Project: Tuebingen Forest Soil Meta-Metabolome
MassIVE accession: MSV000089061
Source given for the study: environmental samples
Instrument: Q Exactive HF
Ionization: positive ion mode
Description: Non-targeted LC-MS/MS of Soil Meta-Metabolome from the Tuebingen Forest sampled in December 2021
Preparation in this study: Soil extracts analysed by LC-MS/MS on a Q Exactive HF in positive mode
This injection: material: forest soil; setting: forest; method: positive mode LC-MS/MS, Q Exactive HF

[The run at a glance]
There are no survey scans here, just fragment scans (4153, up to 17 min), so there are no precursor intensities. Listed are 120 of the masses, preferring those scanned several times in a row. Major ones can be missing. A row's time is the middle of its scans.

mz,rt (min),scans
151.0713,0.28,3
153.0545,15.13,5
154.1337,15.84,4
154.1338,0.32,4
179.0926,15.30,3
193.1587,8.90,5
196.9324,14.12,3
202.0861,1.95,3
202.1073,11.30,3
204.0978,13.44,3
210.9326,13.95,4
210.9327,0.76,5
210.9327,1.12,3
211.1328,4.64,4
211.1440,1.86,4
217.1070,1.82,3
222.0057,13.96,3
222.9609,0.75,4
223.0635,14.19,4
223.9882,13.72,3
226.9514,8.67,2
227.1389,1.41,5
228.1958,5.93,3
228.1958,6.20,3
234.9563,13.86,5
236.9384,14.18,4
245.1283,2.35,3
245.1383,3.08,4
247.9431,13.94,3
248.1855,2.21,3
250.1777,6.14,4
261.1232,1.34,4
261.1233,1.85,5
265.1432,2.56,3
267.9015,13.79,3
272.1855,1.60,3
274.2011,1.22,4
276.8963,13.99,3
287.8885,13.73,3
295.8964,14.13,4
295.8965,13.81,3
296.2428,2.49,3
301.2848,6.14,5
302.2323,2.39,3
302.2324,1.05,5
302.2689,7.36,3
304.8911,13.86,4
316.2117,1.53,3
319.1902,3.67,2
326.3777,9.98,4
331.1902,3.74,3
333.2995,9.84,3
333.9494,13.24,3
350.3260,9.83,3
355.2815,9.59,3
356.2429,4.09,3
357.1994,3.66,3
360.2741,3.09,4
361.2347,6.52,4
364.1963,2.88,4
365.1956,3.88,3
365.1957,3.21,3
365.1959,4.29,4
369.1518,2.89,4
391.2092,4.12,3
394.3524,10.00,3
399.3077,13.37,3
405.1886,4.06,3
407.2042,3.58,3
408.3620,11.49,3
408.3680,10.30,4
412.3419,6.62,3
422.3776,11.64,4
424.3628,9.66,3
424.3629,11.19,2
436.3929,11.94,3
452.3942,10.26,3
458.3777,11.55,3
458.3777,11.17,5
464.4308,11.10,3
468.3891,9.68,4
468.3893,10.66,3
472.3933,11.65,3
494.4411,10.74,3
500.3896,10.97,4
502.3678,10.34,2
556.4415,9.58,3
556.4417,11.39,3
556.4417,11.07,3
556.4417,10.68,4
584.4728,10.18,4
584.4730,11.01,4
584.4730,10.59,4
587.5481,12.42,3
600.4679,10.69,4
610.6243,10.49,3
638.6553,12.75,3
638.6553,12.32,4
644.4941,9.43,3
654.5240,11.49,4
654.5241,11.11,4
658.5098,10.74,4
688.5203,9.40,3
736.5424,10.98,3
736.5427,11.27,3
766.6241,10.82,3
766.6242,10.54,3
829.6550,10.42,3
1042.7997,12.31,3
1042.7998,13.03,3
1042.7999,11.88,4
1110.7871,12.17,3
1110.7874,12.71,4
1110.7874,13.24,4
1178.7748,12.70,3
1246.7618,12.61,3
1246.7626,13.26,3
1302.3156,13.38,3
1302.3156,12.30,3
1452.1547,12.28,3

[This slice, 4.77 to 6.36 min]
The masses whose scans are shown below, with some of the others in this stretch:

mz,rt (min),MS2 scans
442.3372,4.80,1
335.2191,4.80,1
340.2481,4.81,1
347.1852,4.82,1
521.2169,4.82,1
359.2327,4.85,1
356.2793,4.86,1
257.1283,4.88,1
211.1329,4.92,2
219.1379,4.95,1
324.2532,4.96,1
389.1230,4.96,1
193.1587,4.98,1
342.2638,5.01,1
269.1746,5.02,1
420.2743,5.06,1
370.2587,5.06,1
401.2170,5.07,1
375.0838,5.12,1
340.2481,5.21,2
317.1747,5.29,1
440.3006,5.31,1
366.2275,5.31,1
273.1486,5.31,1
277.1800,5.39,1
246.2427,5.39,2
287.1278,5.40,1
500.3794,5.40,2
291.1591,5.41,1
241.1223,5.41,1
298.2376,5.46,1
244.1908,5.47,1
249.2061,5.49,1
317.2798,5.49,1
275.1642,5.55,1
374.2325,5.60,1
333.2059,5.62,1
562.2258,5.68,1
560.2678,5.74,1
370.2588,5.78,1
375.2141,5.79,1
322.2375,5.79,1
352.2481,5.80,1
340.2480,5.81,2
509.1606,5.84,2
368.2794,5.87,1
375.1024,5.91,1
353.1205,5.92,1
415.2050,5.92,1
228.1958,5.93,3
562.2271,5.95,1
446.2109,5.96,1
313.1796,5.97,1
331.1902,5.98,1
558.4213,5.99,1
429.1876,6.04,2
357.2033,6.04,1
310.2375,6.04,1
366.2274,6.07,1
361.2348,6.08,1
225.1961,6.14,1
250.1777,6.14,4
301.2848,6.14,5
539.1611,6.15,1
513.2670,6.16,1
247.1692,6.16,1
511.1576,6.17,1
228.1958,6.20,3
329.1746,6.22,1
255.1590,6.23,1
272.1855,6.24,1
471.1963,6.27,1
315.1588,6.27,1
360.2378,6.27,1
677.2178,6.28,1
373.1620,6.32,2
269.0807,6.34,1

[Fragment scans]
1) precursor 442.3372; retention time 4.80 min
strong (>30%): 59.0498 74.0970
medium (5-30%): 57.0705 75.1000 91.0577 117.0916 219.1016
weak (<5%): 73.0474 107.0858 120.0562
The ion is C21H48NO8+. Likely class: Organooxygen compounds.
Peak formulas, by exact mass: 117.0916 C6H13O2+; 59.0498 C3H7O+; 57.0705 C4H9+

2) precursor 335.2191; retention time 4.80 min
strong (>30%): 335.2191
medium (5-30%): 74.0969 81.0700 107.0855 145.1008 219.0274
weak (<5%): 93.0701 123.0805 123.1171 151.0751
Ion formula probably C18H32NaO4+. This ion alone may not settle the call.
Peak formulas, by exact mass: 335.2191 precursor; 151.0751 C9H11O2+; 145.1008 C11H13+; 123.1171 C9H15+; 123.0805 C8H11O+; 107.0855 C8H11+; 93.0701 C7H9+; 81.0700 C6H9+

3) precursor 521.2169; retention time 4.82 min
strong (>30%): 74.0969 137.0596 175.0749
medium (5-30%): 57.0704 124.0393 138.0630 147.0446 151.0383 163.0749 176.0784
Low-mass fragments fit 124.0393 C6H6NO2+, 74.0969 C4H12N+, 57.0704 C4H9+. No formula scored well. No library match.

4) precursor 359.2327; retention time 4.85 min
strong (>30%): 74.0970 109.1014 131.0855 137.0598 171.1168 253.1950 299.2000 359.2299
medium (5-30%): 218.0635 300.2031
Low-mass fragments fit 171.1168 C13H15+, 131.0855 C10H11+, 109.1014 C8H13+, 74.0970 C4H12N+. No formula scored well. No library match.

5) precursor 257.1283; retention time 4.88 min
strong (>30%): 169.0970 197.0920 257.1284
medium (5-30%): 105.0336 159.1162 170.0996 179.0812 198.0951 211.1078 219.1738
Ion formula probably C15H17N2O2+.

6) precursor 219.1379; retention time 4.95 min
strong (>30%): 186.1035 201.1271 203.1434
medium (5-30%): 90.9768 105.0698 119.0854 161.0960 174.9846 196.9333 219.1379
The ion is C14H19O2+.
Peak formulas, by exact mass: 219.1379 precursor; 201.1271 C14H17O+; 186.1035 C13H14O+•; 161.0960 C11H13O+; 119.0854 C9H11+; 105.0698 C8H9+

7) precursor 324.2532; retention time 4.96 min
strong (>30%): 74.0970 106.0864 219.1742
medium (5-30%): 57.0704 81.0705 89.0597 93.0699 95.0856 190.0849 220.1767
Ion C19H34NO3+, likely [M+H]+ of C19H33NO3; structure open.
Ranked candidates for C19H33NO3 [M+H]+: 4-[[bis(2-hydroxyethyl)amino]methyl]-2,6-ditert-butylphenol, CC(C)(C)c1cc(CN(CCO)CCO)cc(C(C)(C)C)c1O (0.47); other (0.53)
Peak formulas, by exact mass: 219.1742 C15H23O+; 106.0864 C4H12NO2+; 95.0856 C7H11+; 93.0699 C7H9+; 81.0705 C6H9+; 74.0970 C4H12N+; 57.0704 C4H9+

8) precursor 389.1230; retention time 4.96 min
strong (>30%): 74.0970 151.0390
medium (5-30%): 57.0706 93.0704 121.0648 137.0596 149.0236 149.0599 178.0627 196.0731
Low-mass fragments fit 151.0390 C8H7O3+, 121.0648 C8H9O+, 93.0704 C7H9+, 74.0970 C4H12N+. No formula scored well. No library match.

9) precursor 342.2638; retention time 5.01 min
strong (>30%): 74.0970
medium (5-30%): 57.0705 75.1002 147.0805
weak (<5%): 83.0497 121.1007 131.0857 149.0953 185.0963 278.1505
The ion is C19H36NO4+.
Peak formulas, by exact mass: 185.0963 C13H13O+; 147.0805 C10H11O+; 131.0857 C10H11+; 121.1007 C9H13+; 83.0497 C5H7O+; 74.0970 C4H12N+; 57.0705 C4H9+

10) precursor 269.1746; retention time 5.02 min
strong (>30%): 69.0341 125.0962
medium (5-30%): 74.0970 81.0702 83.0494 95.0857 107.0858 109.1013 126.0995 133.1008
Ion C15H25O4+, likely [M+H]+ of C15H24O4; structure open.
Peak formulas, by exact mass: 133.1008 C10H13+; 125.0962 C8H13O+; 109.1013 C8H13+; 107.0858 C8H11+; 95.0857 C7H11+; 83.0494 C5H7O+; 81.0702 C6H9+; 69.0341 C4H5O+

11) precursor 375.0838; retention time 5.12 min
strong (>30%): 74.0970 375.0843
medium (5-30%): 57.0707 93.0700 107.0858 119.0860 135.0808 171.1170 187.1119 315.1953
Low-mass fragments fit 171.1170 C13H15+, 135.0808 C9H11O+, 119.0860 C9H11+, 107.0858 C8H11+, 93.0700 C7H9+, 74.0970 C4H12N+. No formula scored well. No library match.

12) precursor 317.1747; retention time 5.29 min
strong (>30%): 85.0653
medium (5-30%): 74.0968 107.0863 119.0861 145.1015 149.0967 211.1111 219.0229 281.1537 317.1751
Ion formula probably C19H25O4+.
Peak formulas, by exact mass: 317.1751 precursor; 281.1537 C19H21O2+; 149.0967 C10H13O+; 145.1015 C11H13+; 119.0861 C9H11+; 107.0863 C8H11+; 85.0653 C5H9O+

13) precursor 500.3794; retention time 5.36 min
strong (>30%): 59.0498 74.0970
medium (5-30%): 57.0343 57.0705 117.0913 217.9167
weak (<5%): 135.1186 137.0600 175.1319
The ion is C24H54NO9+. Likely class: Organooxygen compounds.
Peak formulas, by exact mass: 117.0913 C6H13O2+; 59.0498 C3H7O+; 57.0705 C4H9+; 57.0343 C3H5O+

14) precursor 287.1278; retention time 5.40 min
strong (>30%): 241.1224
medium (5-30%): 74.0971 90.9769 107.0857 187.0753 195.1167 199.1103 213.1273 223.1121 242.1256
Ion C17H19O4+, likely [M+H]+ of C17H18O4; structure open.
Peak formulas, by exact mass: 241.1224 C16H17O2+; 223.1121 C16H15O+; 213.1273 C15H17O+; 195.1167 C15H15+; 187.0753 C12H11O2+; 107.0857 C8H11+

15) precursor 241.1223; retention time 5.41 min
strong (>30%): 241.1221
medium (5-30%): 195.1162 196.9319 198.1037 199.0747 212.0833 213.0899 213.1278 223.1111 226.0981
The ion is C16H17O2+.

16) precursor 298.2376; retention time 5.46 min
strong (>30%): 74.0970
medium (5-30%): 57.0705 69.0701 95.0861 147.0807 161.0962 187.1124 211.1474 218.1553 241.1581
The ion is C17H32NO3+.
Peak formulas, by exact mass: 218.1553 C14H20NO+; 161.0962 C11H13O+; 147.0807 C10H11O+; 95.0861 C7H11+; 69.0701 C5H9+; 57.0705 C4H9+

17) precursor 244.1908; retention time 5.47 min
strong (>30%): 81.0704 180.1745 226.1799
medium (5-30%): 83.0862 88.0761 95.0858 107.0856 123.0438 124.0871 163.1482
Ion C13H26NO3+, likely [M+H]+ of C13H25NO3; structure open. Likely class: Fatty Acyls.
Ranked candidates for C13H25NO3 [M+H]+: 13-amino-13-oxotridecanoic acid, NC(=O)CCCCCCCCCCCC(=O)O (in silico) (0.21); other (0.79)
Peak formulas, by exact mass: 226.1799 C13H24NO2+; 180.1745 C12H22N+; 163.1482 C12H19+; 123.0438 C7H7O2+; 107.0856 C8H11+; 95.0858 C7H11+; 88.0761 C4H10NO+; 83.0862 C6H11+; 81.0704 C6H9+

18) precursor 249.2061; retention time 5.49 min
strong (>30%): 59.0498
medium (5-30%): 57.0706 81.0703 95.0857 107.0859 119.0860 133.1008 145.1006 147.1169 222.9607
Ion C13H29O4+, likely [M+H]+ of C13H28O4; structure open. Likely class: Organooxygen compounds.
Peak formulas, by exact mass: 147.1169 C11H15+; 133.1008 C10H13+; 119.0860 C9H11+; 107.0859 C8H11+; 95.0857 C7H11+; 81.0703 C6H9+; 59.0498 C3H7O+; 57.0706 C4H9+

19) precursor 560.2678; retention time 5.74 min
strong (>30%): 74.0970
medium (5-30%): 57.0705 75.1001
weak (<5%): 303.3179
Low-mass fragments fit 74.0970 C4H12N+, 57.0705 C4H9+. No formula scored well. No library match.

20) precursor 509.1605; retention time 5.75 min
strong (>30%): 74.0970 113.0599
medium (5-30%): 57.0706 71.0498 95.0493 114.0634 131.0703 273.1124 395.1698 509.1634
Ranked ion formulas (unconfirmed): C19H29N2O14+ 0.64. The first would be C19H28N2O14 as [M+H]+. If C19H29N2O14+: fragment formulas: 273.1124 C16H17O4+, 131.0703 C6H11O3+, 113.0599 C6H9O2+, 95.0493 C6H7O+, 74.0970 C4H12N+, 71.0498 C4H7O+, 57.0706 C4H9+. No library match.

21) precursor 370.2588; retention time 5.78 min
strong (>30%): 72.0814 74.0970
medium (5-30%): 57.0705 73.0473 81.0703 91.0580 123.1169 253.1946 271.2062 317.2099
The ion is C20H36NO5+. This scan alone may not settle the call.
Peak formulas, by exact mass: 271.2062 C19H27O+; 123.1169 C9H15+; 81.0703 C6H9+; 57.0705 C4H9+

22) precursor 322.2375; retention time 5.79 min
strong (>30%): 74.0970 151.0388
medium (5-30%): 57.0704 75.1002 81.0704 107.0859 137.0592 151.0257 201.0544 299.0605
The ion is C19H32NO3+.
Peak formulas, by exact mass: 151.0388 C8H7O3+; 137.0592 C8H9O2+; 107.0859 C8H11+; 81.0704 C6H9+; 57.0704 C4H9+

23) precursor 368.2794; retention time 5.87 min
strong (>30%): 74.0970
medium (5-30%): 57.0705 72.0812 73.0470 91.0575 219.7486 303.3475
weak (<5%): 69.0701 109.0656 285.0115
The ion is C21H38NO4+.
Peak formulas, by exact mass: 109.0656 C7H9O+; 74.0970 C4H12N+; 72.0812 C4H10N+; 69.0701 C5H9+; 57.0705 C4H9+

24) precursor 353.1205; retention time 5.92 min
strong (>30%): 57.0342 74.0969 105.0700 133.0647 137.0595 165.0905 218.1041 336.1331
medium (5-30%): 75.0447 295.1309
Low-mass fragments fit 133.0647 C9H9O+, 105.0700 C8H9+, 75.0447 C3H7O2+, 74.0969 C4H12N+. No formula scored well. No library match.

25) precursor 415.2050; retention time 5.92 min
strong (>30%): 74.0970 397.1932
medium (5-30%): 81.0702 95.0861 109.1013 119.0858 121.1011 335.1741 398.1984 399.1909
Low-mass fragments fit 121.1011 C9H13+, 119.0858 C9H11+, 109.1013 C8H13+, 95.0861 C7H11+, 81.0702 C6H9+, 74.0970 C4H12N+. No formula scored well. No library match.

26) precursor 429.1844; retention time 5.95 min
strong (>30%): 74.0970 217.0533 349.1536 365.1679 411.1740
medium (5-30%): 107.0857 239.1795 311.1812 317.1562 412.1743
Low-mass fragments fit 107.0857 C8H11+, 74.0970 C4H12N+. No formula scored well. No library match.

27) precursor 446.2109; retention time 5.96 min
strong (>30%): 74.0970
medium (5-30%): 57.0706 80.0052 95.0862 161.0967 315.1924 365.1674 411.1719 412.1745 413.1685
Low-mass fragments fit 95.0862 C7H11+, 74.0970 C4H12N+. No formula scored well. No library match.

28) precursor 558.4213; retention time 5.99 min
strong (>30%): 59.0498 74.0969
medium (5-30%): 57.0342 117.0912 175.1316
The ion is C27H60NO10+.
Peak formulas, by exact mass: 117.0912 C6H13O2+; 59.0498 C3H7O+; 57.0342 C3H5O+

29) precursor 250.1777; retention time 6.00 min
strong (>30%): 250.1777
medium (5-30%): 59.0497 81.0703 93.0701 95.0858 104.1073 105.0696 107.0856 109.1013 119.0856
The ion is C13H25NNaO2+. This ion alone may not settle the call.
Peak formulas, by exact mass: 250.1777 precursor; 119.0856 C9H11+; 109.1013 C8H13+; 107.0856 C8H11+; 105.0696 C8H9+; 104.1073 C5H14NO+; 95.0858 C7H11+; 93.0701 C7H9+; 81.0703 C6H9+; 59.0497 C3H7O+

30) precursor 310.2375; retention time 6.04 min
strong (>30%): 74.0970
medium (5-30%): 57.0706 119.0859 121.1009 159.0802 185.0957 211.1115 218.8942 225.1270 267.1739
The ion is C18H32NO3+.
Peak formulas, by exact mass: 159.0802 C11H11O+; 121.1009 C9H13+; 119.0859 C9H11+; 74.0970 C4H12N+; 57.0706 C4H9+

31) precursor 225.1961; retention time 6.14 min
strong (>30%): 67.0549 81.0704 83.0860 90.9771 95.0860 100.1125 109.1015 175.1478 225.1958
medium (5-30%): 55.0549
Ion C13H25N2O+, likely [M+H]+ of C13H24N2O; structure open.
Peak formulas, by exact mass: 225.1958 precursor; 109.1015 C8H13+; 100.1125 C6H14N+; 95.0860 C7H11+; 83.0860 C6H11+; 81.0704 C6H9+; 67.0549 C5H7+; 55.0549 C4H7+

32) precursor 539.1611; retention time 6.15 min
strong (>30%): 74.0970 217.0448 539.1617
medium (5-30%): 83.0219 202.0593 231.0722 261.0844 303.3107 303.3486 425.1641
Low-mass fragments fit 74.0970 C4H12N+. No formula scored well. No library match.

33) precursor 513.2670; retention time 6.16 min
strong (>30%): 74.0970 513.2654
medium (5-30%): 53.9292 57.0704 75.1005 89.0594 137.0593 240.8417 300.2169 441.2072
Low-mass fragments fit 74.0970 C4H12N+, 57.0704 C4H9+. No formula scored well. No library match.

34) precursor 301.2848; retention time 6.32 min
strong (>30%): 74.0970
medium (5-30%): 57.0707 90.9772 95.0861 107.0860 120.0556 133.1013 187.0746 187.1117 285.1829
Low-mass fragments fit 95.0861 C7H11+, 74.0970 C4H12N+. Ranked ion formulas (unconfirmed): C17H37N2O2+ 0.28. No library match.

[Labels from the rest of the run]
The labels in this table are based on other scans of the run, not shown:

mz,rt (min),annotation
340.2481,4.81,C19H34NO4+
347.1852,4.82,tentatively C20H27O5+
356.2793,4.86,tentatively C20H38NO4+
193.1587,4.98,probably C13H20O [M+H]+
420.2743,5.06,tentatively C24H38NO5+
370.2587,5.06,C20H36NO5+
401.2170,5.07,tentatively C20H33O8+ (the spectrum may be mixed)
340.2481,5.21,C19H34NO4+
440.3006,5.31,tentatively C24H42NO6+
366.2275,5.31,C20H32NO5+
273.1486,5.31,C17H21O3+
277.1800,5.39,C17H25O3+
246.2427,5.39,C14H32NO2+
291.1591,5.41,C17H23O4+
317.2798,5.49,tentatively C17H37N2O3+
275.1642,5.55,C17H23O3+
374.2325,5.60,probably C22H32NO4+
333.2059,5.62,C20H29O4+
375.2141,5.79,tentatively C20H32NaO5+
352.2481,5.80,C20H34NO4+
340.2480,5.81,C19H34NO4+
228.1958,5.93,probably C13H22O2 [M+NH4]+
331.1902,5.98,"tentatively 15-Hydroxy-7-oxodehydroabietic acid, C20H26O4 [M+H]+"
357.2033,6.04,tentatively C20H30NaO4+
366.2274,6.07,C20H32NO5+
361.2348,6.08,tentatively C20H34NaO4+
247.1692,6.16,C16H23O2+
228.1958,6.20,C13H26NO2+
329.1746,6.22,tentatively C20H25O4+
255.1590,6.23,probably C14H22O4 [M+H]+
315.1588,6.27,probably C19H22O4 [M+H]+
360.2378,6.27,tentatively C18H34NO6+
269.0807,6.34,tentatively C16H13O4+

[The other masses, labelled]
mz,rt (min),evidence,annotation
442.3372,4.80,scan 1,C21H48NO8+
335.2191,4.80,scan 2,tentatively C18H32NaO4+
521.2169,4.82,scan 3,unknown
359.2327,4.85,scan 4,unknown
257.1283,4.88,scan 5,tentatively C15H17N2O2+
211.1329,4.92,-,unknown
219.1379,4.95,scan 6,C14H19O2+
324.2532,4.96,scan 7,probably C19H33NO3 [M+H]+
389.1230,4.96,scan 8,unknown
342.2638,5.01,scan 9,C19H36NO4+
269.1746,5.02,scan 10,probably C15H24O4 [M+H]+
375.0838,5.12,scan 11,unknown
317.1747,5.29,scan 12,tentatively C19H25O4+
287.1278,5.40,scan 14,probably C17H18O4 [M+H]+
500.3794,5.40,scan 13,C24H54NO9+
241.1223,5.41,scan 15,probably C16H17O2+
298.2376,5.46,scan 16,C17H32NO3+
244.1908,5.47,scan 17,probably C13H25NO3 [M+H]+
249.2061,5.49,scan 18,probably C13H28O4 [M+H]+
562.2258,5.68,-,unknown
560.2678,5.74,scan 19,unknown
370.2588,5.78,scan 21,probably C20H36NO5+
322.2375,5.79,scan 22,C19H32NO3+
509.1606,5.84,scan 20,unknown
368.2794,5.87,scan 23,C21H38NO4+
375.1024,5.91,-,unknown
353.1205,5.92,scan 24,unknown
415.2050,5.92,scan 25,unknown
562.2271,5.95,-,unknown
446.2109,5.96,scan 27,unknown
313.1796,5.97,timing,probably [M+H-H2O]+ of the molecule that gives 331.1902 (tentatively 15-Hydroxy-7-oxodehydroabietic acid)
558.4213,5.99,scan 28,C27H60NO10+
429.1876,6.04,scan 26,unknown
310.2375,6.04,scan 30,C18H32NO3+
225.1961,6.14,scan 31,probably C13H24N2O [M+H]+
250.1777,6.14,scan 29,probably C13H25NNaO2+
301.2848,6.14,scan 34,unknown
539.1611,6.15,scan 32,unknown
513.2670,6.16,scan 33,unknown
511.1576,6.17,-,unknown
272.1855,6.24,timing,probably [M+NH4]+ of the molecule that gives 255.1590 (C14H22O4)
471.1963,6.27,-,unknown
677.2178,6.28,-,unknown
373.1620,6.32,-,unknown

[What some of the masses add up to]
- At 5.98 min, 2 masses probably come from one molecule, tentatively 15-Hydroxy-7-oxodehydroabietic acid (C20H26O4): 331.1902 [M+H]+ and 313.1796 [M+H-H2O]+.
- At 6.23 min, 2 masses probably come from one molecule, C14H22O4: 255.1590 [M+H]+ and 272.1855 [M+NH4]+.